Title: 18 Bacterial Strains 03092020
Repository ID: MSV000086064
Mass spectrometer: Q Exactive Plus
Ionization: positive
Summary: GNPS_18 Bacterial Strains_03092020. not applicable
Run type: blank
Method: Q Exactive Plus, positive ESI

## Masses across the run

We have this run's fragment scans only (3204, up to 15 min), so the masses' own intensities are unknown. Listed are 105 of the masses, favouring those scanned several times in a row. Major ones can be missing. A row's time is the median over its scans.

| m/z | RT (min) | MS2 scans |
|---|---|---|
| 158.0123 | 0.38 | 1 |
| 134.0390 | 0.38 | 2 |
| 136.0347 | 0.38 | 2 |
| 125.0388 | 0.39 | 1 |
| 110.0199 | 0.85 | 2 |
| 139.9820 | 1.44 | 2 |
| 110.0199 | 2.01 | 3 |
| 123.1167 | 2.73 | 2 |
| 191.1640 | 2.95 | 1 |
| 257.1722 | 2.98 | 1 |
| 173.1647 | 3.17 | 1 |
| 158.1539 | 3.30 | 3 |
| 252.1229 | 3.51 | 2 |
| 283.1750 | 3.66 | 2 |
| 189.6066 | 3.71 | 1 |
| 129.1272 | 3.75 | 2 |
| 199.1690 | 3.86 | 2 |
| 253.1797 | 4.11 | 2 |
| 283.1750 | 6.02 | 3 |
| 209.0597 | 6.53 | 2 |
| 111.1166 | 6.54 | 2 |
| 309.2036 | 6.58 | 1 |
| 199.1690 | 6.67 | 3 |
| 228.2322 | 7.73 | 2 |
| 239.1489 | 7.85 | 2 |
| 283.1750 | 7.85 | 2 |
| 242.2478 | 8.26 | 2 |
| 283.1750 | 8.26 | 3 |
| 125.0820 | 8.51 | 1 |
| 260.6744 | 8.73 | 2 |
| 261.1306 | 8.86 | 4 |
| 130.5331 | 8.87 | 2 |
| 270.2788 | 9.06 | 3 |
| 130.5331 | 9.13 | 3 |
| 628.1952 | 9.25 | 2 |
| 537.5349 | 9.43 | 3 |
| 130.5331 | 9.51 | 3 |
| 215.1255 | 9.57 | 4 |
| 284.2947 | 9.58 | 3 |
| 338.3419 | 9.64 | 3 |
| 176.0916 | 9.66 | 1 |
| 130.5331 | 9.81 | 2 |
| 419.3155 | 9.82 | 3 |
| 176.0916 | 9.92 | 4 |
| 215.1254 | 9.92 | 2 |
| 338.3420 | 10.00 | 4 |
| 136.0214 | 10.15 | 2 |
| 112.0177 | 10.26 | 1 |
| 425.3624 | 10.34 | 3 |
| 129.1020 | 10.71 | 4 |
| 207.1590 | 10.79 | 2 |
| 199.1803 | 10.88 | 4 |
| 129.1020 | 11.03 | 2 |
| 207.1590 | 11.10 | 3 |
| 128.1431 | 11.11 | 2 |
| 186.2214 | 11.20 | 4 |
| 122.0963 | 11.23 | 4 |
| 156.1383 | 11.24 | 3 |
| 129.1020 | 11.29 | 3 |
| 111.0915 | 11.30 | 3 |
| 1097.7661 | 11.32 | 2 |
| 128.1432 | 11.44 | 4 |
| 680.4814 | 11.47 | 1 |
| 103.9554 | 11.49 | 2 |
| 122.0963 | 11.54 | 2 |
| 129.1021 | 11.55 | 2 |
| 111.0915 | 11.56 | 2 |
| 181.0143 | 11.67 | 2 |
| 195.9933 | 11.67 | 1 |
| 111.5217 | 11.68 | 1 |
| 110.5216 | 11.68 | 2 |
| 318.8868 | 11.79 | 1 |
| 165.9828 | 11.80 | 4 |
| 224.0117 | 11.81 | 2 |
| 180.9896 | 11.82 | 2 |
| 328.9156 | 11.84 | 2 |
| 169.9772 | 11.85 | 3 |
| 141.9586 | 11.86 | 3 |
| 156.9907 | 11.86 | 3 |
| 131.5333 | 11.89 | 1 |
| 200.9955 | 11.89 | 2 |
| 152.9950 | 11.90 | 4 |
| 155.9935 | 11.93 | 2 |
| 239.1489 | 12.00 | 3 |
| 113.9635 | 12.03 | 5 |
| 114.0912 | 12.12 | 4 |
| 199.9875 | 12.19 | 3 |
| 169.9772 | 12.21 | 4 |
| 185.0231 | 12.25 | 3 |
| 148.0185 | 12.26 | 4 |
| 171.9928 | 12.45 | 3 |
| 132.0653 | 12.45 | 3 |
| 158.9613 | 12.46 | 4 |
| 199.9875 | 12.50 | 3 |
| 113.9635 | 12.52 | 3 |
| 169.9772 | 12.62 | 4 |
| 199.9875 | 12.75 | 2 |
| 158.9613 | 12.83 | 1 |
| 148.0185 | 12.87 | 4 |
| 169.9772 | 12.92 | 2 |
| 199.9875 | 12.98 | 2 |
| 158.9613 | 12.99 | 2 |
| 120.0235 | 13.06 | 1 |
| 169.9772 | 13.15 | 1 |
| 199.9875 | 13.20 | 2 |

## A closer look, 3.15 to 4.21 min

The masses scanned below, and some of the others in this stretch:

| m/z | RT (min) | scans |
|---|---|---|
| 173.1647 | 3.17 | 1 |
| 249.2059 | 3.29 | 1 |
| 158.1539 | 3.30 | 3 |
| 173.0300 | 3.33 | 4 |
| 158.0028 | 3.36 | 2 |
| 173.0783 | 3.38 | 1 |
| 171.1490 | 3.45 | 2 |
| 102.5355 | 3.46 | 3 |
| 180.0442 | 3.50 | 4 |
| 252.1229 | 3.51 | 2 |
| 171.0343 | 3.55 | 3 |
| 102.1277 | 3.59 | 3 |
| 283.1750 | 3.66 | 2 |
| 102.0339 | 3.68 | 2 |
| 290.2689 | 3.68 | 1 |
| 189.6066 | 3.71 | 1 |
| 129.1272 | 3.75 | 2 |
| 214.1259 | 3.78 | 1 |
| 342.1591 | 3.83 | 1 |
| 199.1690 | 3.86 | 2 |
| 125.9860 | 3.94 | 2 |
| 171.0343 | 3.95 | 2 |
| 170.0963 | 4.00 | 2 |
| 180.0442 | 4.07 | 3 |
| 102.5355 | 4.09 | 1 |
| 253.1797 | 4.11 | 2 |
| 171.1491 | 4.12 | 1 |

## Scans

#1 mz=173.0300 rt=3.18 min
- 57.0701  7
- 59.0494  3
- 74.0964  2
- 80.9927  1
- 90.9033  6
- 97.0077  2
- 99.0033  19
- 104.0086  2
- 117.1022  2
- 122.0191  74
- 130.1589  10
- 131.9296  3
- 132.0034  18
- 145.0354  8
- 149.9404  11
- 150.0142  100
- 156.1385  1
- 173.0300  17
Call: Unassigned.

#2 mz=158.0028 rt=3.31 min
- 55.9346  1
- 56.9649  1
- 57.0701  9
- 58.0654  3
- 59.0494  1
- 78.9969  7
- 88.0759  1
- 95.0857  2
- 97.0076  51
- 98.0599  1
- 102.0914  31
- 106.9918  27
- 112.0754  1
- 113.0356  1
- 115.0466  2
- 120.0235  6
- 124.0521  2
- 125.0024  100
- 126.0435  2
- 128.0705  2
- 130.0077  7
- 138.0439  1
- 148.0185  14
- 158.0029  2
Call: No confident match or formula.

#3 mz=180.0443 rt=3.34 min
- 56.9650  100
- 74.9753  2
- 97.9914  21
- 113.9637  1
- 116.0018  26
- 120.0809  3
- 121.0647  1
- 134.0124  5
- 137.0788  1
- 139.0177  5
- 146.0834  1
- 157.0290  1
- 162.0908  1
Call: Probably not a sample metabolite as such: calcium adduct ion, CaC6H10N3O+.

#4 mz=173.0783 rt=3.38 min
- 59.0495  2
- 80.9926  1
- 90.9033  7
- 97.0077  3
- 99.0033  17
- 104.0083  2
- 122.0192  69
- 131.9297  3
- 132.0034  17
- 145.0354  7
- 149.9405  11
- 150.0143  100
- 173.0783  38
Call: Ion formula probably C6H14NaO4+. This spectrum alone may not be enough to confirm it. Much of the strong signal is not assigned to this ion.

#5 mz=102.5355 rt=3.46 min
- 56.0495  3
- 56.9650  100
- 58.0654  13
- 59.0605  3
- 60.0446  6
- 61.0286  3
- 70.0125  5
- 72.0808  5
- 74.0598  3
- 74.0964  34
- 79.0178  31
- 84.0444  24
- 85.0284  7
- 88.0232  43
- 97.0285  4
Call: No annotation.

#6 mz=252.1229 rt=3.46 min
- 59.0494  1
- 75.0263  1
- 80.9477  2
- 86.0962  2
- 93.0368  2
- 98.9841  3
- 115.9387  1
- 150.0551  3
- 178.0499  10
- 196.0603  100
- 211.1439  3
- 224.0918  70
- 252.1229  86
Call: Likely CCOC(=O)c1cc(C(=O)OCC)c(C)nc1C (C13H17NO4, [M+H]+). Likely class: Pyridines and derivatives.
Peak assignments: m/z 178.0499 C9H8NO3+ (loss of C4H10O); m/z 196.0603 C9H10NO4+ (loss of C4H8); m/z 224.0918 C11H14NO4+ (loss of C2H4); m/z 252.1229 precursor
Chance of each structure for C13H17NO4 [M+H]+: CCOC(=O)c1cc(C(=O)OCC)c(C)nc1C: 73%; diethyl 2-ethylpyridine-3,5-dicarboxylate, CCOC(=O)c1cnc(CC)c(C(=O)OCC)c1: 8%; not listed: 19%

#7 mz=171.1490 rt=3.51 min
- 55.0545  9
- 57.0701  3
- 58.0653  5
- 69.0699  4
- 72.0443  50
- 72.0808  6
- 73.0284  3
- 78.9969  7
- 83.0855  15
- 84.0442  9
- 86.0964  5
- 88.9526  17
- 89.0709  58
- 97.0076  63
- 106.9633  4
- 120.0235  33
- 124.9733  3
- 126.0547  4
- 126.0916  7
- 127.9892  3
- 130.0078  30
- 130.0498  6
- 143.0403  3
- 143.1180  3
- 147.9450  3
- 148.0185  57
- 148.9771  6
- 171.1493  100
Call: C9H19N2O+; most likely C9H18N2O as [M+H]+. No structure assigned.

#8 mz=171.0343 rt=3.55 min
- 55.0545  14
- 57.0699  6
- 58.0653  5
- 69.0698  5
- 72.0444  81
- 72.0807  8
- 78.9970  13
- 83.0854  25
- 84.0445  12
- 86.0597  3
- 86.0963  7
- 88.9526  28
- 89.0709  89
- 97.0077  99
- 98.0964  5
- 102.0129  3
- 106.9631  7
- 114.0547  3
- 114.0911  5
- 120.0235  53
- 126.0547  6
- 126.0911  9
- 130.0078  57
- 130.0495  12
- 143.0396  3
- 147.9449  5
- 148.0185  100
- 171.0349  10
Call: By mass alone: 126.0547 C6H8NO2+, 84.0445 C4H6NO+.

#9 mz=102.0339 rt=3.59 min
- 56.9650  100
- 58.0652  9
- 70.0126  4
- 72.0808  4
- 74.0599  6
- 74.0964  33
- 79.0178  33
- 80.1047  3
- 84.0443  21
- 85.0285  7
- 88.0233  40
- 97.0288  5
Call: Unassigned.

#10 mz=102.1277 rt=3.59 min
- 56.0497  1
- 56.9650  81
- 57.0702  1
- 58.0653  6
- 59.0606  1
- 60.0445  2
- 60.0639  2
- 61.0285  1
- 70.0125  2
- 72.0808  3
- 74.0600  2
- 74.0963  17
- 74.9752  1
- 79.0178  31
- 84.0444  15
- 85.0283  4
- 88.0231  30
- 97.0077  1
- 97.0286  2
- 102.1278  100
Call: Ion formula C6H16N+; adduct and structure open. Much of the strong signal is not assigned to this ion.

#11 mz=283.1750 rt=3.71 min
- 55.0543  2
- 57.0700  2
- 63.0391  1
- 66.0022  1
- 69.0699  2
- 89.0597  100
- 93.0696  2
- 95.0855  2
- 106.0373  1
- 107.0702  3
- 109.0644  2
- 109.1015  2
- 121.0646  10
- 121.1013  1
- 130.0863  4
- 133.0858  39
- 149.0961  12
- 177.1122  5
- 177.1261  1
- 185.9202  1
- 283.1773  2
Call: Likely Hexaethylene glycol, OCCOCCOCCOCCOCCOCCO or a close isomer (C12H26O7, [M+H]+). Likely class: Organooxygen compounds.
Peak assignments: m/z 89.0597 C4H9O2+; m/z 121.0646 C8H9O+; m/z 133.0858 C6H13O3+; m/z 149.0961 C10H13O+; m/z 177.1122 C8H17O4+; m/z 283.1773 precursor
Chance of each structure for C12H26O7 [M+H]+: Hexaethylene glycol, OCCOCCOCCOCCOCCOCCO: 40%; not listed: 60%

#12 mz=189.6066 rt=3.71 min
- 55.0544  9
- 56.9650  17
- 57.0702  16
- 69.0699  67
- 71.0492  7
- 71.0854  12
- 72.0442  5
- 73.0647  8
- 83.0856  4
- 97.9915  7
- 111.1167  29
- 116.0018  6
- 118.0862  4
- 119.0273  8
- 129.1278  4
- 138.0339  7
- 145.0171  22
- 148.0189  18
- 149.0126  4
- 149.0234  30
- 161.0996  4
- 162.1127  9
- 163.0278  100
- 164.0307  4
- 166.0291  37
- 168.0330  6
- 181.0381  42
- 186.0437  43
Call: No annotation.

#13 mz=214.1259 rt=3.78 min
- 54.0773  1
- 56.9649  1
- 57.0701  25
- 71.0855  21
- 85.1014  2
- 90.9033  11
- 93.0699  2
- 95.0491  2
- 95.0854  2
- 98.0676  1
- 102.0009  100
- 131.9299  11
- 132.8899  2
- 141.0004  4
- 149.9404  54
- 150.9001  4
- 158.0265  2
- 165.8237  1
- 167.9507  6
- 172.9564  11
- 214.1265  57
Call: Likely Octhilinone, CCCCCCCCn1sccc1=O (C11H19NOS, [M+H]+).
Peak assignments: m/z 57.0701 C4H9+ (*CCCC); m/z 71.0855 C5H11+ (*CCCCC); m/z 102.0009 C3H4NOS+; m/z 214.1265 precursor
Chance of each structure for C11H19NOS [M+H]+: Octhilinone, CCCCCCCCn1sccc1=O: 88%; not listed: 12%

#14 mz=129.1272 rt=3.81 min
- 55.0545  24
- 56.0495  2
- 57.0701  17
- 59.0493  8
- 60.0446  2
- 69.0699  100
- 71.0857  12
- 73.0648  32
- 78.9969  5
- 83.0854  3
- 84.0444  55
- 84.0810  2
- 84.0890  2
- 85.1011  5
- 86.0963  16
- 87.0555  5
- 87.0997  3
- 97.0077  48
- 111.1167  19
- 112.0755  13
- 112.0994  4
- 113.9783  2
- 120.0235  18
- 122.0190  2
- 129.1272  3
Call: Losses from the precursor: H2O to 111.1167, C4H8 to 73.0648. By mass alone: 111.1167 C8H15+, 86.0963 C5H12N+, 73.0648 C4H9O+, 71.0857 C5H11+, 69.0699 C5H9+, 59.0493 C3H7O+, 57.0701 C4H9+, 55.0545 C4H7+.

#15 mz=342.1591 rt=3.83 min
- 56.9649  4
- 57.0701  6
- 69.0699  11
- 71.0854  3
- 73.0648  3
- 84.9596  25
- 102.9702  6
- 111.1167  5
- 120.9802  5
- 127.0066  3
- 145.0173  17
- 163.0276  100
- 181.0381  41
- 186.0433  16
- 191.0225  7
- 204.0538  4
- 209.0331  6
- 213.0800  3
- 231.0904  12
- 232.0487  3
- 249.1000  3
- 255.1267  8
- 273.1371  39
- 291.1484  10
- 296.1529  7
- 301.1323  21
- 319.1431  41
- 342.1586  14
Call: Reads as metal adduct ion.

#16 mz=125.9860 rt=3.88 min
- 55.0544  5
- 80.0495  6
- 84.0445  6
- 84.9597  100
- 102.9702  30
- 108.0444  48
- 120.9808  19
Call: Probably not a sample metabolite as such: calcium adduct ion, CaC3H4NO2+.

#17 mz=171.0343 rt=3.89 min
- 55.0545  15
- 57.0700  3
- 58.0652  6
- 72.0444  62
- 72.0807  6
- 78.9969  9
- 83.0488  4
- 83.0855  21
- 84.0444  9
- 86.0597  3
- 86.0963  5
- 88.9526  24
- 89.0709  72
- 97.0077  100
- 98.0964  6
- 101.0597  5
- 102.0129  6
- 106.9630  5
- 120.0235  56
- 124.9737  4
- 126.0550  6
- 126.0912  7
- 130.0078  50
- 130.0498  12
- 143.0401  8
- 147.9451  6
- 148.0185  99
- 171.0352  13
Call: By mass alone: 126.0550 C6H8NO2+, 84.0444 C4H6NO+.

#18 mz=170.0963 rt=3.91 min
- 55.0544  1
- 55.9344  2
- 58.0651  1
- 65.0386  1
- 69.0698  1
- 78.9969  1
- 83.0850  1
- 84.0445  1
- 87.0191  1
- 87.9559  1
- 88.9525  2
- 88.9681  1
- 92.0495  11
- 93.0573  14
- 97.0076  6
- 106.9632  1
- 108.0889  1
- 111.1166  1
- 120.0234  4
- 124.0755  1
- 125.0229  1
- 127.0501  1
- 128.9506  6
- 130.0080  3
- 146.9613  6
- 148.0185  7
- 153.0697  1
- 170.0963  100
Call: Ion formula C12H12N+; adduct and structure open.

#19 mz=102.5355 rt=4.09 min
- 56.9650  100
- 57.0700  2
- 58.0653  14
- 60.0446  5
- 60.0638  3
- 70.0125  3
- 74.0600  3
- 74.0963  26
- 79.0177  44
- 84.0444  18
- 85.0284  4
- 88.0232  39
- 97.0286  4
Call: Unassigned.

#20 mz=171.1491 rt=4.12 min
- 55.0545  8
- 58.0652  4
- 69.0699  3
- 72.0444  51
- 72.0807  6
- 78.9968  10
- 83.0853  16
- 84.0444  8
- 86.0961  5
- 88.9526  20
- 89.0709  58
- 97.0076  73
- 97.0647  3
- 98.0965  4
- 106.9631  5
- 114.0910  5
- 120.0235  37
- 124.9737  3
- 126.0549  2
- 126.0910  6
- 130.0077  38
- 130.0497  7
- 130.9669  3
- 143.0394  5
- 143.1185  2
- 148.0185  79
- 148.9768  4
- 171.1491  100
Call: C9H19N2O+; most likely C9H18N2O as [M+H]+. No structure assigned.

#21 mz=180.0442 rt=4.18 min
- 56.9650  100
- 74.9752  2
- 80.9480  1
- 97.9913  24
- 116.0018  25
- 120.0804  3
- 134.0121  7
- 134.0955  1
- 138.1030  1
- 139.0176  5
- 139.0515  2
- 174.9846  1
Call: Probably not a sample metabolite as such: calcium adduct ion, CaC6H10N3O+.

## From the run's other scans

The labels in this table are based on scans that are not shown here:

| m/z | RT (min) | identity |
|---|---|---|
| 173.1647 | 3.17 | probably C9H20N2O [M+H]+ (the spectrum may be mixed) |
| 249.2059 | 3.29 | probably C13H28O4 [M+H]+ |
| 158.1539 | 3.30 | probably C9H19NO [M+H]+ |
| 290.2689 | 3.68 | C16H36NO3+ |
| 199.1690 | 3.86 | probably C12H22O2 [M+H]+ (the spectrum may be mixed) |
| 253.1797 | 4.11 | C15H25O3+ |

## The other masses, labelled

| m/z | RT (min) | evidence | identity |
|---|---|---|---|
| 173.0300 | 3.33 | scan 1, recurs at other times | not assigned (perhaps background, or a peak's tail) |
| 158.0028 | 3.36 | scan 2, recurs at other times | not assigned (perhaps background, or a peak's tail) |
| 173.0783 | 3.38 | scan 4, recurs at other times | tentatively C6H14NaO4+ (the spectrum may be mixed) (perhaps background, or a peak's tail) |
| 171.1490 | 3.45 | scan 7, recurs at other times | probably C9H18N2O [M+H]+ (perhaps background, or a peak's tail) |
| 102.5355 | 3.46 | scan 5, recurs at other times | not assigned (perhaps background, or a peak's tail) |
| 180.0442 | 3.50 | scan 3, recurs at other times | probably a calcium adduct ion (perhaps background, or a peak's tail) |
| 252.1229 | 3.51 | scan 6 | likely CCOC(=O)c1cc(C(=O)OCC)c(C)nc1C, C13H17NO4 [M+H]+ |
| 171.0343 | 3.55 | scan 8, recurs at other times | not assigned (perhaps background, or a peak's tail) |
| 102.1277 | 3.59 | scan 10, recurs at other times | probably C6H16N+ (the spectrum may be mixed) (perhaps background, or a peak's tail) |
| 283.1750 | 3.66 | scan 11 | likely Hexaethylene glycol or an isomer, C12H26O7 [M+H]+, usually a lab contaminant |
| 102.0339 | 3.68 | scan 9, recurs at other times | not assigned (perhaps background, or a peak's tail) |
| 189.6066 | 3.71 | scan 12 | not assigned |
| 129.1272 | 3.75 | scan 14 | not assigned |
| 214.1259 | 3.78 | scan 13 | likely Octhilinone, C11H19NOS [M+H]+, usually a lab contaminant |
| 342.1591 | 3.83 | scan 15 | probably a metal adduct ion |
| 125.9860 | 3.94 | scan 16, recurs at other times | probably a calcium adduct ion (perhaps background, or a peak's tail) |
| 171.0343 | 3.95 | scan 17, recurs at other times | not assigned (perhaps background, or a peak's tail) |
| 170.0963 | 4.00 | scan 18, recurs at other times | probably C12H12N+ (perhaps background, or a peak's tail) |
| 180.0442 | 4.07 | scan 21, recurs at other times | probably a calcium adduct ion (perhaps background, or a peak's tail) |
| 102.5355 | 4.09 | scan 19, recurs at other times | not assigned (perhaps background, or a peak's tail) |
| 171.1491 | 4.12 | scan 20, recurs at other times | probably C9H18N2O [M+H]+ (perhaps background, or a peak's tail) |